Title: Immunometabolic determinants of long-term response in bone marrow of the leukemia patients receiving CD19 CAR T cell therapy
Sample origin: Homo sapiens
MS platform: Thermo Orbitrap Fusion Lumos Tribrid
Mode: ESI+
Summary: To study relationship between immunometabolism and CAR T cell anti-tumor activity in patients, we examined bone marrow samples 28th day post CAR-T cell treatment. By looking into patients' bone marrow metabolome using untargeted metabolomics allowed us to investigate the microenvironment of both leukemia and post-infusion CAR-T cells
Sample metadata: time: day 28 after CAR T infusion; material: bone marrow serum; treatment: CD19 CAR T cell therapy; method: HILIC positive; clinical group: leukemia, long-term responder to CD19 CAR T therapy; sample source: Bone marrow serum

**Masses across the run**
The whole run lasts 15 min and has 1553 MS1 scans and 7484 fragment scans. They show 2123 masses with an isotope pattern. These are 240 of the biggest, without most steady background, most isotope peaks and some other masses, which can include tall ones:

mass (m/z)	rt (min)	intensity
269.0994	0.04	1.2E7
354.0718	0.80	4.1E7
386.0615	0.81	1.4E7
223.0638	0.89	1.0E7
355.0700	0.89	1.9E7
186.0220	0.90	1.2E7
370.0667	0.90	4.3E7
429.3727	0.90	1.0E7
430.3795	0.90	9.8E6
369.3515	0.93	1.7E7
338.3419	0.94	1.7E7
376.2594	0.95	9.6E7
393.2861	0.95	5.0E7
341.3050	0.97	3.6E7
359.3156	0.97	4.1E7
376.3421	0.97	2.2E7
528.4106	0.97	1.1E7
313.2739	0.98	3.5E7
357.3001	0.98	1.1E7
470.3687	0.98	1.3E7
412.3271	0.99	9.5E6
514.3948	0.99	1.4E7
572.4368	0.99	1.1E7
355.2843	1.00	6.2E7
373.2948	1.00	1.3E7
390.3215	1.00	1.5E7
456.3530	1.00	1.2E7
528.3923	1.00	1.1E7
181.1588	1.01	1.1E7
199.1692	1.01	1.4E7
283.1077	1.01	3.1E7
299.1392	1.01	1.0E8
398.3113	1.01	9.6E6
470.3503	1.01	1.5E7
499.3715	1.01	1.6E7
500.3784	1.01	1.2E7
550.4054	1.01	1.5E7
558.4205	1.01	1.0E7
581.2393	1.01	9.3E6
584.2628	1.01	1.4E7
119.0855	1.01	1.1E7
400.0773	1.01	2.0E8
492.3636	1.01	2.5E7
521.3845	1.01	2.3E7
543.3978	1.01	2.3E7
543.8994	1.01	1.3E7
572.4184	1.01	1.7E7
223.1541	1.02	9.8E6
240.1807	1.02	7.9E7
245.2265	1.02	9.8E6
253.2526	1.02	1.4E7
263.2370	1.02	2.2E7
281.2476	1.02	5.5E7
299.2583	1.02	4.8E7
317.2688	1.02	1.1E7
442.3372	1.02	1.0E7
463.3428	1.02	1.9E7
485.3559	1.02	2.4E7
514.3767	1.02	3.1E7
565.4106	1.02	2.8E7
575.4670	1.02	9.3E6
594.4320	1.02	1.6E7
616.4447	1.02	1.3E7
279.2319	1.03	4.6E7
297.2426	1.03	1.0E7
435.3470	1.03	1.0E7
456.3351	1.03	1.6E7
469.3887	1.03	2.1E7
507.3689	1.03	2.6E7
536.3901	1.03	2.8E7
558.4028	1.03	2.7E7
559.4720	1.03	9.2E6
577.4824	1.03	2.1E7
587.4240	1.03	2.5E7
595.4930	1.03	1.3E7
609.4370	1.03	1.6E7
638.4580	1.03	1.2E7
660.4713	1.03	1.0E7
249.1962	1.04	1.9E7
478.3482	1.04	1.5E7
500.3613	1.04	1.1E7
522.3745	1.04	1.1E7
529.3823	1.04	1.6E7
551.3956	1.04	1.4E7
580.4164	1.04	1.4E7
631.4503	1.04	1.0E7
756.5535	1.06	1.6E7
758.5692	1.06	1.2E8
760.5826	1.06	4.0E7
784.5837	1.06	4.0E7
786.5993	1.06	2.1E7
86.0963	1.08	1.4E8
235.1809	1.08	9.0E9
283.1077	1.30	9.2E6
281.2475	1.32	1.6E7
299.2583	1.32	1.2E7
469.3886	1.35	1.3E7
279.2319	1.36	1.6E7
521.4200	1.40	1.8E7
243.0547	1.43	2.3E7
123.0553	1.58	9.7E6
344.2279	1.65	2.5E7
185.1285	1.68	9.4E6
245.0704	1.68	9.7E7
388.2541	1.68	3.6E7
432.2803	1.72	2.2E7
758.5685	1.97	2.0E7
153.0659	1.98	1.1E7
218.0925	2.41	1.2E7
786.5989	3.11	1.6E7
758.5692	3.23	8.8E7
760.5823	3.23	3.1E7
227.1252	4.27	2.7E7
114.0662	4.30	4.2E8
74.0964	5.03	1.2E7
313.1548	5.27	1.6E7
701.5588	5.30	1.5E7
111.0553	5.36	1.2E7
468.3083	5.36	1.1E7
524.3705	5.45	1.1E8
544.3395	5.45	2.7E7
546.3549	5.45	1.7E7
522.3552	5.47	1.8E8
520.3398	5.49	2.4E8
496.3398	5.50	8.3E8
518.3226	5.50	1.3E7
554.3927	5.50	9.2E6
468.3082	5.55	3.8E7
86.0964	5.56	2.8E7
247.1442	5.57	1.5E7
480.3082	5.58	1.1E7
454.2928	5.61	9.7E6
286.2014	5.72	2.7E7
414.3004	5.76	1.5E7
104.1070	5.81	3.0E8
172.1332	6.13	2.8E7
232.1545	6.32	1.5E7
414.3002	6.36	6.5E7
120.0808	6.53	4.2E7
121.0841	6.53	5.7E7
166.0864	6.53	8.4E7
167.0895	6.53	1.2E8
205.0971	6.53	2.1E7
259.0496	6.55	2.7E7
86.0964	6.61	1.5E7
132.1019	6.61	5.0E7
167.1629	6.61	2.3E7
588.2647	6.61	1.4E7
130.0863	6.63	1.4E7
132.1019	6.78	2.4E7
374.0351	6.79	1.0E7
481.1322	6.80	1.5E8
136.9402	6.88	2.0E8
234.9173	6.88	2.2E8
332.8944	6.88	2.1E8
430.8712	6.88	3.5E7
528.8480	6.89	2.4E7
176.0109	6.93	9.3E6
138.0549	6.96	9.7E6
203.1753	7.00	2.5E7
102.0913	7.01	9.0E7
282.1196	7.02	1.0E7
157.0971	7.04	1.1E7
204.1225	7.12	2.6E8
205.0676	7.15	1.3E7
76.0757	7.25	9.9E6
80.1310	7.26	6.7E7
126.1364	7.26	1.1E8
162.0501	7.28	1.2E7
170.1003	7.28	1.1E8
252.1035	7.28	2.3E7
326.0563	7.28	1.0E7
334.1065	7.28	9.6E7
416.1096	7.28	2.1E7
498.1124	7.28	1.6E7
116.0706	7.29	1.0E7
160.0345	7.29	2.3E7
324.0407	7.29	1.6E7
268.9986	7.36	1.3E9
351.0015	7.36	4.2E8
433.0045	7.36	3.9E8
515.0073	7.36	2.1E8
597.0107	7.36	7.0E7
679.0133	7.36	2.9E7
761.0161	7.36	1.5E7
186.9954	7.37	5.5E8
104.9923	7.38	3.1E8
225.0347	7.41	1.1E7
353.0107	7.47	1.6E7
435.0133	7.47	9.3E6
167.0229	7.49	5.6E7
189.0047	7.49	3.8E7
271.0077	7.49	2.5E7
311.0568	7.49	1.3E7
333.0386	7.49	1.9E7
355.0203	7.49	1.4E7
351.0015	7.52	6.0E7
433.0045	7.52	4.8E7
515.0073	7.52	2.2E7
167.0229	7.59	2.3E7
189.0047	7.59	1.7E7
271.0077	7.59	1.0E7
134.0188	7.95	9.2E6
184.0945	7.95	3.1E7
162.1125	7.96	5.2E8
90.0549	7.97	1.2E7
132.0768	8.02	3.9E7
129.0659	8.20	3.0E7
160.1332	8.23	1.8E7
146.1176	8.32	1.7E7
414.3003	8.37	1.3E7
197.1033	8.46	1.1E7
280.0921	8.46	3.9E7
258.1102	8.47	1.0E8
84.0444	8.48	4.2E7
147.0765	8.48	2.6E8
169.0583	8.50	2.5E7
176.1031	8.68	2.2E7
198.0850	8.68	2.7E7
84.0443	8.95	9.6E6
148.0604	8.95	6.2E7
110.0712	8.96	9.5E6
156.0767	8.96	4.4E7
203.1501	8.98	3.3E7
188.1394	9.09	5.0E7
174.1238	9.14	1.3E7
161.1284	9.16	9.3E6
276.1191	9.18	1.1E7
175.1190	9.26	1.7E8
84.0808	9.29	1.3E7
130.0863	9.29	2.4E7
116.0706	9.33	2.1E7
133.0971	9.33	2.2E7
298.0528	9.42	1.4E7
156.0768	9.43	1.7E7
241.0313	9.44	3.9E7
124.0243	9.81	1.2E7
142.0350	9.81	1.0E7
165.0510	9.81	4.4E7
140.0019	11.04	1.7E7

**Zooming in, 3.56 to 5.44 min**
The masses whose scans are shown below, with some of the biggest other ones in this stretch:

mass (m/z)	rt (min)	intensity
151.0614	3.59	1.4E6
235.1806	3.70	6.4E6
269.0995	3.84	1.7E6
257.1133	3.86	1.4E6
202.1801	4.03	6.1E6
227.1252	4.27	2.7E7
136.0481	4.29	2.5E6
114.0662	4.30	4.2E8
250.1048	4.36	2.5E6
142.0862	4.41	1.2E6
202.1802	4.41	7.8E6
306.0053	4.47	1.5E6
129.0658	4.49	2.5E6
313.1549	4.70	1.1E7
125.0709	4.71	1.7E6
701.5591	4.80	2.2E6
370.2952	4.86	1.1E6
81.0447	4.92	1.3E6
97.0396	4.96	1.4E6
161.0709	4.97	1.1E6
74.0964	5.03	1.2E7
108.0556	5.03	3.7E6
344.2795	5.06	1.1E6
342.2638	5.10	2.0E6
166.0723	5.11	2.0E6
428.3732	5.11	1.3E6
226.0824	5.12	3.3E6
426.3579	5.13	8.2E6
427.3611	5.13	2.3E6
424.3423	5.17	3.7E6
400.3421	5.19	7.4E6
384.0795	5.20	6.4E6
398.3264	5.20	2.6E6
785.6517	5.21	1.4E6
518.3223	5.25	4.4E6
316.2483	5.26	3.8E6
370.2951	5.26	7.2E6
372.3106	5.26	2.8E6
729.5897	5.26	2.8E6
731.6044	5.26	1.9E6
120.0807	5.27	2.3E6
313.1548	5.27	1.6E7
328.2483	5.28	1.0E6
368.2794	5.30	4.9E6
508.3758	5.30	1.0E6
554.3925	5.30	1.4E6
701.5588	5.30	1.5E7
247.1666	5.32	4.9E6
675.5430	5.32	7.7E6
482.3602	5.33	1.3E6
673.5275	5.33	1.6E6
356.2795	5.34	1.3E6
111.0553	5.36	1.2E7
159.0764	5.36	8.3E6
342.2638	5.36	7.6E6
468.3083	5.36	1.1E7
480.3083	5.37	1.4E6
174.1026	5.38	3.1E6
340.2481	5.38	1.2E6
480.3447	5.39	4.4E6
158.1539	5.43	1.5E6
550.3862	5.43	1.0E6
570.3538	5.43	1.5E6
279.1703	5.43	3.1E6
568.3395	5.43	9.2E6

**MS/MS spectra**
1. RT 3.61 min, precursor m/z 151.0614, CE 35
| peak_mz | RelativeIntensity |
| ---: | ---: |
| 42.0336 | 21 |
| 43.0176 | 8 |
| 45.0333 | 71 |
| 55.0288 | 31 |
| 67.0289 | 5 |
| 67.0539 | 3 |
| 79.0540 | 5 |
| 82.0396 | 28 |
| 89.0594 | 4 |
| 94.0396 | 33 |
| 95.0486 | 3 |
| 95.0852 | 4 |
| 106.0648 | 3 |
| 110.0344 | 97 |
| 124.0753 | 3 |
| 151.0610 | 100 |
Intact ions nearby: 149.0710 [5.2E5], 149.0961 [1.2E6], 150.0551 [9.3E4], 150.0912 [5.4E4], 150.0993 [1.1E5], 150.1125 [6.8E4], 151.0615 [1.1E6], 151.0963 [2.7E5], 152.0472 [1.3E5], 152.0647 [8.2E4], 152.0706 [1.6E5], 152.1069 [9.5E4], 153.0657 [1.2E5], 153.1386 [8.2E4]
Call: Composition C6H7N4O+; not identified further. (p = 1.00).
Peak formulas, by exact mass: 151.0610 C6H7N4O+ precursor; 110.0344 C4H4N3O+; 94.0396 C4H4N3+; 82.0396 C3H4N3+; 67.0289 C3H3N2+; 55.0288 C2H3N2+; 45.0333 C2H5O+; 43.0176 C2H3O+; 42.0336 C2H4N+

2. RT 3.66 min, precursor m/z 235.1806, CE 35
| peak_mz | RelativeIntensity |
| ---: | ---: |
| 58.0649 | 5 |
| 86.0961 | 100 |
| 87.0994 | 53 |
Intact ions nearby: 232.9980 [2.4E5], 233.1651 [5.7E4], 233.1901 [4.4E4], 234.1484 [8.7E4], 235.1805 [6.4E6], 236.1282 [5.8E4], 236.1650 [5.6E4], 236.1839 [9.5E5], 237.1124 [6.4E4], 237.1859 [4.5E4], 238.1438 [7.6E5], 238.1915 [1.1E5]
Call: C14H23N2O+; most likely C14H22N2O as [M+H]+. No structure assigned. (p = 0.99).
Peak formulas, by exact mass: 86.0961 C5H12N+; 58.0649 C3H8N+

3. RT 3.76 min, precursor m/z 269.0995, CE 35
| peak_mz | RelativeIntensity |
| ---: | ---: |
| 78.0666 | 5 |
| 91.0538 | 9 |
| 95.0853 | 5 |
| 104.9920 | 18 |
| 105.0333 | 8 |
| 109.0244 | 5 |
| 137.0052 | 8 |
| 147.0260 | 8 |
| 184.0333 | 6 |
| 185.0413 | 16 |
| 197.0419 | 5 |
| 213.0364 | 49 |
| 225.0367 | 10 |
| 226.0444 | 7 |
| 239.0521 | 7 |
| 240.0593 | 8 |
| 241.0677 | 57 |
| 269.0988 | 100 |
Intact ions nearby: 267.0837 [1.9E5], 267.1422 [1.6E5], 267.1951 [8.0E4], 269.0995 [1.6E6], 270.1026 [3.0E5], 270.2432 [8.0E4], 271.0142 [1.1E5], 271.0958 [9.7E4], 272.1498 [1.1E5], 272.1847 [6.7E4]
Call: 2,4-Diethyl-thioxanthen-9-one, CCc1cc(CC)c2sc3ccccc3c(=O)c2c1 or a close isomer (C17H16OS, [M+H]+). (p = 0.90).
Chance of each structure for C17H16OS [M+H]+: 0.45 2,4-Diethyl-thioxanthen-9-one, CCc1cc(CC)c2sc3ccccc3c(=O)c2c1; 0.55 not listed
Peak formulas, by exact mass: 269.0988 C17H17OS+ precursor; 241.0677 C15H13OS+; 240.0593 C15H12OS+•; 239.0521 C15H11OS+; 226.0444 C14H10OS+•; 225.0367 C14H9OS+; 213.0364 C13H9OS+; 197.0419 C13H9S+; 185.0413 C12H9S+; 184.0333 C12H8S+•; 147.0260 C9H7S+; 137.0052 C7H5OS+; 105.0333 C7H5O+; 95.0853 C7H11+; 91.0538 C7H7+

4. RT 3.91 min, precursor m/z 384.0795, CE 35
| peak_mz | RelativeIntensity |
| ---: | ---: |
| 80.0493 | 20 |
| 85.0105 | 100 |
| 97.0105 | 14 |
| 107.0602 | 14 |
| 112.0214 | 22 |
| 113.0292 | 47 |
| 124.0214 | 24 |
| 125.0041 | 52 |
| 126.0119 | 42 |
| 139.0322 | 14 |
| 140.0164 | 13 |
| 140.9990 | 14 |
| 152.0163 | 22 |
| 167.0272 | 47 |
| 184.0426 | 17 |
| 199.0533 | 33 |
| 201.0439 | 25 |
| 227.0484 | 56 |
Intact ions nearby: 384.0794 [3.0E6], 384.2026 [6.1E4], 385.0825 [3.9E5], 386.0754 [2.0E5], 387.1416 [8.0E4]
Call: C14H18N5O4S2+; most likely C14H17N5O4S2 as [M+H]+. No structure assigned. (p = 0.88).
Chance of each structure for C14H17N5O4S2 [M+H]+: 0.11 COCC1=CSC2C(NC(=O)C(=NOC)c3csc(N)n3)C(=O)N2C1 (in silico); 0.89 not listed
Peak formulas, by exact mass: 227.0484 C9H11N2O3S+; 199.0533 C8H11N2O2S+; 184.0426 C8H10NO2S+; 167.0272 C7H7N2OS+; 152.0163 C7H6NOS+; 140.9990 C4H3N3OS+•; 140.0164 C6H6NOS+; 139.0322 C6H7N2S+; 126.0119 C4H4N3S+; 125.0041 C4H3N3S+•; 124.0214 C6H6NS+; 112.0214 C5H6NS+; 107.0602 C6H7N2+; 97.0105 C5H5S+; 85.0105 C4H5S+; 80.0493 C5H6N+

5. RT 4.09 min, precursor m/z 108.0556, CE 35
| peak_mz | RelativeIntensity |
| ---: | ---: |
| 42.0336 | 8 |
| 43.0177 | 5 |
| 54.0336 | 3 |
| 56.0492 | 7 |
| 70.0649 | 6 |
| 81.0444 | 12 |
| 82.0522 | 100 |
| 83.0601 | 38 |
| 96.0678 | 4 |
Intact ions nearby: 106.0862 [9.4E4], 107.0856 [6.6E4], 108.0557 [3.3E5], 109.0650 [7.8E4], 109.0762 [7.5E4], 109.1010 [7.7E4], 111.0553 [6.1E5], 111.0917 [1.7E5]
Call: Composition C5H6N3+; not identified further. (p = 0.99).
Peak formulas, by exact mass: 81.0444 C4H5N2+; 42.0336 C2H4N+

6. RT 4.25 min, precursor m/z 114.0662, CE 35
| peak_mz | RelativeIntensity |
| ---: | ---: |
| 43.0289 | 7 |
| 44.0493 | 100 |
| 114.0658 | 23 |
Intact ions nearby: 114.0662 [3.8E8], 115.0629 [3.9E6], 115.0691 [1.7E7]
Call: Composition C4H8N3O+; not identified further. Possibly formed in the source. (p = 1.00).
Peak formulas, by exact mass: 114.0658 C4H8N3O+ precursor; 44.0493 C2H6N+

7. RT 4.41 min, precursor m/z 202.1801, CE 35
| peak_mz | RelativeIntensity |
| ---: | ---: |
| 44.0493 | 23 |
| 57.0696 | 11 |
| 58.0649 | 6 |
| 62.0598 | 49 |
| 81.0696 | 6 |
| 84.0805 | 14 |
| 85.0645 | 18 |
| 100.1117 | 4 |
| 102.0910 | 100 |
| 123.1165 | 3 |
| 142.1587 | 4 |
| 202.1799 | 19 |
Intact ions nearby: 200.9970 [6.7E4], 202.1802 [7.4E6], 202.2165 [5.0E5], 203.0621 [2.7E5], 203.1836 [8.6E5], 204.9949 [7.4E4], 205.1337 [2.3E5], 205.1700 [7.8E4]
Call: Neutral formula C11H23NO2 ([M+H]+); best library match 4-Hydroxy-1-(2-hydroxyethyl)-2,2,6,6-tetramethylpiperidine, SMILES CC1(C)CC(O)CC(C)(C)N1CCO.
Peak formulas, by exact mass: 202.1799 C11H24NO2+ precursor; 123.1165 C9H15+; 102.0910 C5H12NO+; 85.0645 C5H9O+; 84.0805 C5H10N+ tetrahydropyridinium (piperidine type); 81.0696 C6H9+; 62.0598 C2H8NO+; 58.0649 C3H8N+; 57.0696 C4H9+; 44.0493 C2H6N+

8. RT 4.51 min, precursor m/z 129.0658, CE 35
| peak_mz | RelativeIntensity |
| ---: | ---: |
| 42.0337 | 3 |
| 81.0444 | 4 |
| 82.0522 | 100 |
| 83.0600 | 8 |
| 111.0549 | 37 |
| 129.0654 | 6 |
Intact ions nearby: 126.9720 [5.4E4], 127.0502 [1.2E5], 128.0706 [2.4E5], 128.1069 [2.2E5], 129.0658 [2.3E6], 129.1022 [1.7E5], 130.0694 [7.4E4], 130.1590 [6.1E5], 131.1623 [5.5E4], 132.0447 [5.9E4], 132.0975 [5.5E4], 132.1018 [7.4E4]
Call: C5H9N2O2+; most likely C5H8N2O2 as [M+H]+. No structure assigned. (p = 0.96).
Chance of each structure for C5H8N2O2 [M+H]+: 0.36 2-(1H-imidazol-5-yl)ethane-1,1-diol, OC(O)Cc1cnc[nH]1; 0.12 2-(1H-imidazol-2-yl)ethane-1,1-diol, OC(O)Cc1ncc[nH]1; 0.06 1-(1H-imidazol-2-yl)ethane-1,2-diol, OCC(O)c1ncc[nH]1; 0.46 not listed
Peak formulas, by exact mass: 129.0654 C5H9N2O2+ precursor; 111.0549 C5H7N2O+; 83.0600 C4H7N2+

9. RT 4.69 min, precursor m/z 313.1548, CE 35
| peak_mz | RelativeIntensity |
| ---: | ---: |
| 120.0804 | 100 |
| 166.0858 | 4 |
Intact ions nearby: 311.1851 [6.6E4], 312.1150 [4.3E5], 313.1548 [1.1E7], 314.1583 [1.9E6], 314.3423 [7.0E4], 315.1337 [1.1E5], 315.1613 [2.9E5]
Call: Phe-Phe, NC(Cc1ccccc1)C(=O)NC(Cc1ccccc1)C(=O)O or a close isomer (C18H20N2O3, [M+H]+). (p = 0.96).
Peak formulas, by exact mass: 120.0804 C8H10N+

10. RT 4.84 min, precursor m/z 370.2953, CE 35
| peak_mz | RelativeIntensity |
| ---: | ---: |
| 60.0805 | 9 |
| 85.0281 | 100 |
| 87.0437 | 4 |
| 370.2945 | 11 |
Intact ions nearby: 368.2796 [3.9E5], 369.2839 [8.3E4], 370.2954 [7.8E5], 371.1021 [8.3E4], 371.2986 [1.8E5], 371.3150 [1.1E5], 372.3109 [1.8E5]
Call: [M+H]+ of CAR 14:1, C21H39NO4 (rule-based lipid annotation). Double-bond position and branching are not determined.
Peak formulas, by exact mass: 370.2945 C21H40NO4+ precursor; 87.0437 C4H7O2+; 85.0281 C4H5O2+; 60.0805 C3H10N+

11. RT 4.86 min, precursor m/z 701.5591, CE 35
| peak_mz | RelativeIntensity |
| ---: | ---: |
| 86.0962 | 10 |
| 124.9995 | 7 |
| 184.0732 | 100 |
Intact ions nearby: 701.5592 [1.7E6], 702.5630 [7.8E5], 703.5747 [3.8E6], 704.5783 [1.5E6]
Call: Lipid SM 34:2;O2 (C39H77N2O6P, [M+H]+); chains and positions are not fixed. (p = 0.97).
Peak formulas, by exact mass: 184.0732 C5H15NO4P+; 124.9995 C2H6O4P+; 86.0962 C5H12N+

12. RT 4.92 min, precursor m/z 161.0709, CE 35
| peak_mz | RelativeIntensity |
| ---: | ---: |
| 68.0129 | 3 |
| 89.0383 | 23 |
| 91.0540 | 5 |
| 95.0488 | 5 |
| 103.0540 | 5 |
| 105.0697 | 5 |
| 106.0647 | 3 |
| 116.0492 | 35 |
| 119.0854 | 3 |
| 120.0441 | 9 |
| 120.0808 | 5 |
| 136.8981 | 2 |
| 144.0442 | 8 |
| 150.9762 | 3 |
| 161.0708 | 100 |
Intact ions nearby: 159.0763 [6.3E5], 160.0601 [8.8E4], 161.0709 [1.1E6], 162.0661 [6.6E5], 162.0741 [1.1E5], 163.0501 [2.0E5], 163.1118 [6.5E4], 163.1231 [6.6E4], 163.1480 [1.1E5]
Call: Tentatively 2-amino-1H-quinolin-4-one, Nc1cc(=O)c2ccccc2[nH]1 (C9H8N2O, [M+H]+). (p = 0.64).
Chance of each structure for C9H8N2O [M+H]+: 0.64 2-amino-1H-quinolin-4-one, Nc1cc(=O)c2ccccc2[nH]1; 0.06 4-amino-1H-quinolin-2-one, Nc1cc(=O)[nH]c2ccccc12; 0.03 2-methylidene-1H-quinazolin-4-one, C=C1NC(=O)c2ccccc2N1; 0.27 not listed
Peak formulas, by exact mass: 161.0708 C9H9N2O+ precursor; 144.0442 C9H6NO+; 120.0441 C7H6NO+; 116.0492 C8H6N+; 106.0647 C7H8N+; 105.0697 C8H9+; 103.0540 C8H7+; 95.0488 C6H7O+; 91.0540 C7H7+; 89.0383 C7H5+; 68.0129 C3H2NO+

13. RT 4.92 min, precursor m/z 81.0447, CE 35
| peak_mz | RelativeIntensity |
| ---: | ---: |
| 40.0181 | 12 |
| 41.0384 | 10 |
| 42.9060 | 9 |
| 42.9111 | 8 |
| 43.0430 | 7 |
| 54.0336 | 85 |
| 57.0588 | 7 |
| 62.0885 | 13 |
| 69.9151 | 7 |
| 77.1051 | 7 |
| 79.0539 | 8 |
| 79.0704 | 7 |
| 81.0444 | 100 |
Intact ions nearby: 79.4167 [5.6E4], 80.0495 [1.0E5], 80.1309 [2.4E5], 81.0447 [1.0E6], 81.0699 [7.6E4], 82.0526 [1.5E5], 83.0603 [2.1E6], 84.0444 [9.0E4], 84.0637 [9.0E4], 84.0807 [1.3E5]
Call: C4H5N2+; most likely C4H4N2 as [M+H]+. No structure assigned. A better scan would help confirm this. (p = 0.78).
Chance of each structure for C4H4N2 [M+H]+: 0.37 Pyrazine, c1cnccn1; 0.18 Pyrimidine, c1cncnc1; 0.09 Pyridazine, c1ccnnc1; 0.03 Succinonitrile, N#CCCC#N; 0.33 not listed
Peak formulas, by exact mass: 81.0444 C4H5N2+ precursor; 54.0336 C3H4N+; 41.0384 C3H5+; 40.0181 C2H2N+

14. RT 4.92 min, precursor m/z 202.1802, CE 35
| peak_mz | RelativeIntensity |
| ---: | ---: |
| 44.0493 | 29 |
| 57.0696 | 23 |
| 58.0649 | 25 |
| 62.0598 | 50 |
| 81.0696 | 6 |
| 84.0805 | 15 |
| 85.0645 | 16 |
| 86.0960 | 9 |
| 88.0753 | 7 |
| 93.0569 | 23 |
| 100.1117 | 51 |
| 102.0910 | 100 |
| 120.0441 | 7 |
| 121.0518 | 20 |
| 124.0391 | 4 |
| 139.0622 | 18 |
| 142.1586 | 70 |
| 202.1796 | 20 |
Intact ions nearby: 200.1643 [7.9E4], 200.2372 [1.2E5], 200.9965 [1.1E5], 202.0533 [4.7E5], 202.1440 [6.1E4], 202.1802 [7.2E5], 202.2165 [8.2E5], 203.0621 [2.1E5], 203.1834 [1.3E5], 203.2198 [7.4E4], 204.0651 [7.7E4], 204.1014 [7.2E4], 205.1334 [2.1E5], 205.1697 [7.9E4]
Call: Tentatively 4-Hydroxy-1-(2-hydroxyethyl)-2,2,6,6-tetramethylpiperidine, CC1(C)CC(O)CC(C)(C)N1CCO (C11H23NO2, [M+H]+). (p = 0.62) The spectrum may be mixed.
Chance of each structure for C11H23NO2 [M+H]+: 0.62 4-Hydroxy-1-(2-hydroxyethyl)-2,2,6,6-tetramethylpiperidine, CC1(C)CC(O)CC(C)(C)N1CCO; 0.06 1-(2-hydroxyethyl)-2,2,5,5-tetramethylpiperidin-4-ol, CC1(C)CN(CCO)C(C)(C)CC1O; 0.05 1-(2-hydroxyethyl)-2,2,5,6-tetramethylpiperidin-4-ol, CC1C(O)CC(C)(C)N(CCO)C1C; 0.27 not listed
Peak formulas, by exact mass: 202.1796 C11H24NO2+ precursor; 142.1586 C9H20N+; 102.0910 C5H12NO+; 100.1117 C6H14N+; 88.0753 C4H10NO+; 86.0960 C5H12N+; 85.0645 C5H9O+; 84.0805 C5H10N+; 81.0696 C6H9+; 62.0598 C2H8NO+; 58.0649 C3H8N+; 57.0696 C4H9+; 44.0493 C2H6N+

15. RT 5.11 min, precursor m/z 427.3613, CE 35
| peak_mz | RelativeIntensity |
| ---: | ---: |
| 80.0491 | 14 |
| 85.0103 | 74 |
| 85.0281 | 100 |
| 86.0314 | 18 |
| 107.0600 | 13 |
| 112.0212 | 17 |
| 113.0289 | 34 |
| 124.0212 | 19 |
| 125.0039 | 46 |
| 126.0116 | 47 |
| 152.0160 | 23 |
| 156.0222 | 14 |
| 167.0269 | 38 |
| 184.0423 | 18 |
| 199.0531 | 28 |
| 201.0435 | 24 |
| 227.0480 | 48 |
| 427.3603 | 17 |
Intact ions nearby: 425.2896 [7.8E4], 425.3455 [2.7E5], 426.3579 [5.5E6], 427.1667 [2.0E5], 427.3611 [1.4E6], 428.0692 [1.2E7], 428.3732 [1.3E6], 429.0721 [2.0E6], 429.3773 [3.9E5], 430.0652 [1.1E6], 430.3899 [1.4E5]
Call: Composition C25H48NO4+; not identified further. What was isolated is the M+1 isotope of that ion. The spectrum may be mixed.

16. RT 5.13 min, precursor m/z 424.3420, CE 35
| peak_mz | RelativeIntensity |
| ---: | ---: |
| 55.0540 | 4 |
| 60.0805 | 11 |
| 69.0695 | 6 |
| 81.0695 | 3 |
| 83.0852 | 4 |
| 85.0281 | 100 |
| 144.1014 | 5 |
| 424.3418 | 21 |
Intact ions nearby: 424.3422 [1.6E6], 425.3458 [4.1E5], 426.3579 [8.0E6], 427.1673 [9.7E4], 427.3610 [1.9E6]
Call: Composition C25H46NO4+; not identified further. (p = 1.00). Likely class: Fatty Acyls.
Peak formulas, by exact mass: 424.3418 C25H46NO4+ precursor; 144.1014 C7H14NO2+; 85.0281 C4H5O2+; 69.0695 C5H9+; 60.0805 C3H10N+; 55.0540 C4H7+

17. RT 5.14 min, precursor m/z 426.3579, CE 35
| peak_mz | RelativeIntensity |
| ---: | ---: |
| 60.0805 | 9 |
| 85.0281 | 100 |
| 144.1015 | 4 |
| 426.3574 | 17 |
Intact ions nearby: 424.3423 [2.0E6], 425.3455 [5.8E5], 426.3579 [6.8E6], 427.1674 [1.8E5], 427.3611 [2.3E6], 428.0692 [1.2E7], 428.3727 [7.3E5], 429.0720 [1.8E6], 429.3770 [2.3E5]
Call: Composition C25H48NO4+; not identified further. (p = 1.00).
Peak formulas, by exact mass: 426.3574 C25H48NO4+ precursor; 85.0281 C4H5O2+; 60.0805 C3H10N+

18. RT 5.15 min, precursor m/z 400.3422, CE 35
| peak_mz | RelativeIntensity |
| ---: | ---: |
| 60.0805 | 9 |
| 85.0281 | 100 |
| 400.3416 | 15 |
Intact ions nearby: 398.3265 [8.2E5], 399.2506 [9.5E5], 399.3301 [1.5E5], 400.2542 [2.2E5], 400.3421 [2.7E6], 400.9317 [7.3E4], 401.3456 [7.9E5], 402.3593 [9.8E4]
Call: Composition C23H46NO4+; not identified further. (p = 1.00).
Peak formulas, by exact mass: 400.3416 C23H46NO4+ precursor; 85.0281 C4H5O2+; 60.0805 C3H10N+

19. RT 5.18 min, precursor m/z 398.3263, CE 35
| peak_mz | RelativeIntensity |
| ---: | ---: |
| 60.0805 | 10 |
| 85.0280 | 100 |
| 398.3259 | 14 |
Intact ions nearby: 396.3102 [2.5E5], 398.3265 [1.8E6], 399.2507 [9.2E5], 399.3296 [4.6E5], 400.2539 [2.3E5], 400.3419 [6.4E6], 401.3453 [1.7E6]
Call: CAR 16:1, C23H43NO4, [M+H]+; acylcarnitine by its class-specific fragments. The chain is known only by its carbons and double bonds.
Peak formulas, by exact mass: 398.3259 C23H44NO4+ precursor; 85.0280 C4H5O2+; 60.0805 C3H10N+

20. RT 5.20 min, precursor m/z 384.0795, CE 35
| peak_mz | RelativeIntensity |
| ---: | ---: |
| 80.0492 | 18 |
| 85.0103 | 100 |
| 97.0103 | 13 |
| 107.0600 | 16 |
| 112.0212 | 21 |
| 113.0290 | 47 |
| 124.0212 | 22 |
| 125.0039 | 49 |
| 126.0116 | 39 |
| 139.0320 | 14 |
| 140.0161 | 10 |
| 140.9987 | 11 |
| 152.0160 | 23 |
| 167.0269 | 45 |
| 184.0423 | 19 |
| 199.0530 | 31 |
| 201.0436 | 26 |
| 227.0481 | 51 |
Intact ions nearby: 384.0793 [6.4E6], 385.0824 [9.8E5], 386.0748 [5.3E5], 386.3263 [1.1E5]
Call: C14H18N5O4S2+; most likely C14H17N5O4S2 as [M+H]+. No structure assigned. (p = 0.88).
Chance of each structure for C14H17N5O4S2 [M+H]+: 0.11 COCC1=CSC2C(NC(=O)C(=NOC)c3csc(N)n3)C(=O)N2C1 (in silico); 0.89 not listed
Peak formulas, by exact mass: 227.0481 C9H11N2O3S+; 199.0530 C8H11N2O2S+; 184.0423 C8H10NO2S+; 167.0269 C7H7N2OS+; 152.0160 C7H6NOS+; 140.9987 C4H3N3OS+•; 140.0161 C6H6NOS+; 139.0320 C6H7N2S+; 126.0116 C4H4N3S+; 125.0039 C4H3N3S+•; 124.0212 C6H6NS+; 112.0212 C5H6NS+; 107.0600 C6H7N2+; 97.0103 C5H5S+; 85.0103 C4H5S+; 80.0492 C5H6N+

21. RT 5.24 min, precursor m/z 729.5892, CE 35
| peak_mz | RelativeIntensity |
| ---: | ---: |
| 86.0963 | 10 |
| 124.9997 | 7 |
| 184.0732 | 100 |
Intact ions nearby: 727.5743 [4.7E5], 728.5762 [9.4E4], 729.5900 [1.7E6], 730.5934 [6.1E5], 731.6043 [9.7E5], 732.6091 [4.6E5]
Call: C41H82N2O6P+; most likely C41H81N2O6P as [M+H]+. No structure assigned. (p = 0.96). Likely class: Sphingolipids.
Peak formulas, by exact mass: 184.0732 C5H15NO4P+; 124.9997 C2H6O4P+; 86.0963 C5H12N+

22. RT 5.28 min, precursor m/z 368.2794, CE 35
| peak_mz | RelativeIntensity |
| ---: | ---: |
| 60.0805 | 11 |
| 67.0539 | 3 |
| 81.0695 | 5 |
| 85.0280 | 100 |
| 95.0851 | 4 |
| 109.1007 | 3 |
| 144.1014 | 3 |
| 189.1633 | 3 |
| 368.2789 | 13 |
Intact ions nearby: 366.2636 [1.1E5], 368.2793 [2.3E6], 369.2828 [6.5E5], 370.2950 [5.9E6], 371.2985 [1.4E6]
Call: Composition C21H38NO4+; not identified further. (p = 1.00). Likely class: Fatty Acyls.
Peak formulas, by exact mass: 368.2789 C21H38NO4+ precursor; 95.0851 C7H11+; 85.0280 C4H5O2+; 81.0695 C6H9+; 60.0805 C3H10N+

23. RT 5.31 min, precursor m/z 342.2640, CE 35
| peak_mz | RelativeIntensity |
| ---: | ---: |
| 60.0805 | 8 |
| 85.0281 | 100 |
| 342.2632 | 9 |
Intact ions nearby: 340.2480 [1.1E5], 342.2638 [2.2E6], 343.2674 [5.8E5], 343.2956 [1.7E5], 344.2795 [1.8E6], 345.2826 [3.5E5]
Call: Composition C19H36NO4+; not identified further. (p = 1.00).
Peak formulas, by exact mass: 342.2632 C19H36NO4+ precursor; 85.0281 C4H5O2+; 60.0805 C3H10N+

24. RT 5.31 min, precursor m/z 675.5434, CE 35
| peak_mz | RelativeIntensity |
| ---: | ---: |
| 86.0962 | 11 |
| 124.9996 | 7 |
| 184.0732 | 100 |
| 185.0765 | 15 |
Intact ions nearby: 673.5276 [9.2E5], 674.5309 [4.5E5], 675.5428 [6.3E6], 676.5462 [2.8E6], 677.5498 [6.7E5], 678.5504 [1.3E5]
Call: SM 32:1;O2, C37H75N2O6P, [M+H]+; sphingomyelin by its class-specific fragments. Only the total of carbons and double bonds is known.
Peak formulas, by exact mass: 184.0732 C5H15NO4P+; 124.9996 C2H6O4P+; 86.0962 C5H12N+

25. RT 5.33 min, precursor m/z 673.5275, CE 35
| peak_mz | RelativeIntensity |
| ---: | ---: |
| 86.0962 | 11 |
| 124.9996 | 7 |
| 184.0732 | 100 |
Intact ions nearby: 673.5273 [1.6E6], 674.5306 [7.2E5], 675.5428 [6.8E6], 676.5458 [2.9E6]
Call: Lipid: SM 32:2;O2 (C37H73N2O6P, [M+H]+). Only the total of carbons and double bonds is known.
Peak formulas, by exact mass: 184.0732 C5H15NO4P+; 124.9996 C2H6O4P+; 86.0962 C5H12N+

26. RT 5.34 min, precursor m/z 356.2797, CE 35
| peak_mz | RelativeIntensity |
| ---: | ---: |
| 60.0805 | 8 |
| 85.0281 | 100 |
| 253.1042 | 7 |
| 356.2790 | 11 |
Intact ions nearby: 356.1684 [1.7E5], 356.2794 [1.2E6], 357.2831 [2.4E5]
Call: Lipid: CAR 13:1 (C20H37NO4, [M+H]+).
Peak formulas, by exact mass: 356.2790 C20H38NO4+ precursor; 85.0281 C4H5O2+; 60.0805 C3H10N+

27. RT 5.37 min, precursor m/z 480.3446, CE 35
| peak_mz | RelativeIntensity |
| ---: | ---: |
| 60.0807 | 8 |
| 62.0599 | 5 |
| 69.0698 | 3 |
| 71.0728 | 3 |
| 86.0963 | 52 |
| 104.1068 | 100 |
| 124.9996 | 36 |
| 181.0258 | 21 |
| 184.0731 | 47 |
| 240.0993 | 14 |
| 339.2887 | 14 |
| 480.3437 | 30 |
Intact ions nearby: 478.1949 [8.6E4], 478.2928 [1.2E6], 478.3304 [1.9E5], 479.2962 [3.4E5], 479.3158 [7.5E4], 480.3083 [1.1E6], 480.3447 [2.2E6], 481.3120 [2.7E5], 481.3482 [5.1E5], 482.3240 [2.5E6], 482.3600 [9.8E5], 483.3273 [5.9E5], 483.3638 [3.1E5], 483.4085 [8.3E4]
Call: C24H51NO6P+; most likely C24H50NO6P as [M+H]+. No structure assigned. (p = 0.94).
Peak formulas, by exact mass: 480.3437 C24H51NO6P+ precursor; 339.2887 C21H39O3+; 240.0993 C8H19NO5P+; 184.0731 C5H15NO4P+; 181.0258 C5H10O5P+; 124.9996 C2H6O4P+; 104.1068 C5H14NO+; 86.0963 C5H12N+; 62.0599 C2H8NO+; 60.0807 C3H10N+

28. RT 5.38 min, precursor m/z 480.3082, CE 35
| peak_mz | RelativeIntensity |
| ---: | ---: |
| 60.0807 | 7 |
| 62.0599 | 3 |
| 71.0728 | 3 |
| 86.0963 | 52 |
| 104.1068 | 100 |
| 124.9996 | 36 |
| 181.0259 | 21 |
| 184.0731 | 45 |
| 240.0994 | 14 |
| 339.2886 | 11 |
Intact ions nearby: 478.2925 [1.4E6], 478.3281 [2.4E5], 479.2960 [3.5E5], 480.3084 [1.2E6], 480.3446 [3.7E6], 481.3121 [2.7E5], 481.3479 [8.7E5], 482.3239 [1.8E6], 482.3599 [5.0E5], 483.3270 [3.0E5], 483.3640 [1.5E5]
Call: Composition C23H47NO7P+; not identified further. (p = 1.00). Likely class: Glycerophospholipids.
Peak formulas, by exact mass: 339.2886 C21H39O3+; 240.0994 C8H19NO5P+; 184.0731 C5H15NO4P+; 181.0259 C5H10O5P+; 124.9996 C2H6O4P+; 104.1068 C5H14NO+; 86.0963 C5H12N+; 60.0807 C3H10N+

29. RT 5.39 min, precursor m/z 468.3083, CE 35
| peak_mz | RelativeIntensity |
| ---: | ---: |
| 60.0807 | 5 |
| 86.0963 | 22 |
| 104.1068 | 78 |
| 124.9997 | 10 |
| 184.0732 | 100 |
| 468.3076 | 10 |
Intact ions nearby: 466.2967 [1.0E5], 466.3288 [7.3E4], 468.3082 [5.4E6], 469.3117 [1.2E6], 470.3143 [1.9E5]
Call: LPC 14:0, C22H46NO7P, [M+H]+; lysophosphatidylcholine by its class-specific fragments.
Peak formulas, by exact mass: 468.3076 C22H47NO7P+ precursor; 184.0732 C5H15NO4P+; 124.9997 C2H6O4P+; 104.1068 C5H14NO+; 86.0963 C5H12N+; 60.0807 C3H10N+

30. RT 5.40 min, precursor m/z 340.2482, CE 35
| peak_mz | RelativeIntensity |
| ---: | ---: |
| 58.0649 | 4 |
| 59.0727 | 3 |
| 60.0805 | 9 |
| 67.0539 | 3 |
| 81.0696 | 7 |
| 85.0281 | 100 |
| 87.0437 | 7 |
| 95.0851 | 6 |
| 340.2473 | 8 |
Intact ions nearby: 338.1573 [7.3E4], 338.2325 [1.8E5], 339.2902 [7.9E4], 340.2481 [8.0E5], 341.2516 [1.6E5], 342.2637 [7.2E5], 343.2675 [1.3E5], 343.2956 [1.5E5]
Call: Composition C19H34NO4+; not identified further. (p = 1.00). Likely class: Fatty Acyls.
Peak formulas, by exact mass: 340.2473 C19H34NO4+ precursor; 95.0851 C7H11+; 87.0437 C4H7O2+; 85.0281 C4H5O2+; 81.0696 C6H9+; 60.0805 C3H10N+; 58.0649 C3H8N+

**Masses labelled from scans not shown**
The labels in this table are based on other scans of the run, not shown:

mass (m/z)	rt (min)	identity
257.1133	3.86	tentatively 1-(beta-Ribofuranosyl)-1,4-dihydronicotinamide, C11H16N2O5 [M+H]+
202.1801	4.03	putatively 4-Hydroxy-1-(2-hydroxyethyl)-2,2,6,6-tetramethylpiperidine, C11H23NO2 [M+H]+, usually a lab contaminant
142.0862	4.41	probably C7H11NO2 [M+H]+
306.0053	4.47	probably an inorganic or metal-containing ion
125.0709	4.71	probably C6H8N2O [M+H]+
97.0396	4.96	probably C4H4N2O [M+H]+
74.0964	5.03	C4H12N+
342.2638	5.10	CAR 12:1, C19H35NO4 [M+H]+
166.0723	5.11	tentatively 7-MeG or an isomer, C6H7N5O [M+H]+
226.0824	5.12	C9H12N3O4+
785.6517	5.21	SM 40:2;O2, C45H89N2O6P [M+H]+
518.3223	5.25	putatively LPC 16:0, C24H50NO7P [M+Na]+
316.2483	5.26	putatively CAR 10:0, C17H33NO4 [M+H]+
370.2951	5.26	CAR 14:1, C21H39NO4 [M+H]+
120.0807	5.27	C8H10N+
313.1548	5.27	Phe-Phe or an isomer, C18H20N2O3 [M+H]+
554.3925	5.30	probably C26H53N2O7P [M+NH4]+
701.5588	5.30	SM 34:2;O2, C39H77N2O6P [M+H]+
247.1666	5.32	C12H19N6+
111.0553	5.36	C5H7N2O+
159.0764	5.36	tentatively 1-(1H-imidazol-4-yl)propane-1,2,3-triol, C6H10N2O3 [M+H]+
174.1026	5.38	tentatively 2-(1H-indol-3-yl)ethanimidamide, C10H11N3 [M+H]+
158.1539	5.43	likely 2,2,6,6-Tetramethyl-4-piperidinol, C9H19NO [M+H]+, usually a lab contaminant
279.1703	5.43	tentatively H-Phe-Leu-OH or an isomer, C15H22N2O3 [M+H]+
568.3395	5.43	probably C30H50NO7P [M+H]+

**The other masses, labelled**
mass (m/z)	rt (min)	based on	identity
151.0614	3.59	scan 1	C6H7N4O+
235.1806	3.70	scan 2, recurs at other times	probably C14H22N2O [M+H]+ (perhaps background, or a peak's tail)
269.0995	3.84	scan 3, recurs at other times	2,4-Diethyl-thioxanthen-9-one or an isomer, C17H16OS [M+H]+, usually a lab contaminant (perhaps background, or a peak's tail)
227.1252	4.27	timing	probably [2M+H]+ of the molecule that gives 114.0662 (C4H7N3O)
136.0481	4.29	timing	probably [M+Na]+ of the molecule that gives 114.0662 (C4H7N3O)
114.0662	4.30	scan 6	C4H8N3O+, which with 136.0481 and 227.1252 fits [M+H]+ of C4H7N3O
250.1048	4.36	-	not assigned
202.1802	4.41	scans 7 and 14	putatively 4-Hydroxy-1-(2-hydroxyethyl)-2,2,6,6-tetramethylpiperidine, C11H23NO2 [M+H]+, usually a lab contaminant
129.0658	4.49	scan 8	probably C5H8N2O2 [M+H]+
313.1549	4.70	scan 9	Phe-Phe or an isomer, C18H20N2O3 [M+H]+
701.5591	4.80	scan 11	SM 34:2;O2, C39H77N2O6P [M+H]+
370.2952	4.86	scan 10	CAR 14:1, C21H39NO4 [M+H]+
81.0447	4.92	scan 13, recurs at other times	probably C4H4N2 [M+H]+ (perhaps background, or a peak's tail)
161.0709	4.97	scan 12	tentatively 2-amino-1H-quinolin-4-one, C9H8N2O [M+H]+
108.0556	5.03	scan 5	C5H6N3+
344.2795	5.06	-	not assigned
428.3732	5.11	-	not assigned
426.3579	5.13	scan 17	C25H48NO4+
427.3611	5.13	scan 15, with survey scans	probably an isotope peak of 426.3579
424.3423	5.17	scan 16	C25H46NO4+
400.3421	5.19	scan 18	C23H46NO4+
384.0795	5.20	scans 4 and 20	probably C14H17N5O4S2 [M+H]+
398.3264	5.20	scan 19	CAR 16:1, C23H43NO4 [M+H]+
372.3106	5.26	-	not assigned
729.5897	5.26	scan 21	probably C41H81N2O6P [M+H]+
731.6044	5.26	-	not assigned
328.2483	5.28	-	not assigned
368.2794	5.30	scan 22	C21H38NO4+
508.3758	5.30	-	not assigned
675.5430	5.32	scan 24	SM 32:1;O2, C37H75N2O6P [M+H]+
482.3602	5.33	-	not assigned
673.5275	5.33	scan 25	SM 32:2;O2, C37H73N2O6P [M+H]+
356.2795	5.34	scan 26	CAR 13:1, C20H37NO4 [M+H]+
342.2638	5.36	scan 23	C19H36NO4+
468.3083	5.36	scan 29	LPC 14:0, C22H46NO7P [M+H]+
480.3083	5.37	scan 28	C23H47NO7P+
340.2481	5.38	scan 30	C19H34NO4+
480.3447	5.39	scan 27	probably C24H50NO6P [M+H]+
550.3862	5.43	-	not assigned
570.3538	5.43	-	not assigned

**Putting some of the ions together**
- At 4.30 min, 3 masses probably come from one molecule, C4H7N3O: 114.0662 [M+H]+, 136.0481 [M+Na]+ and 227.1252 [2M+H]+.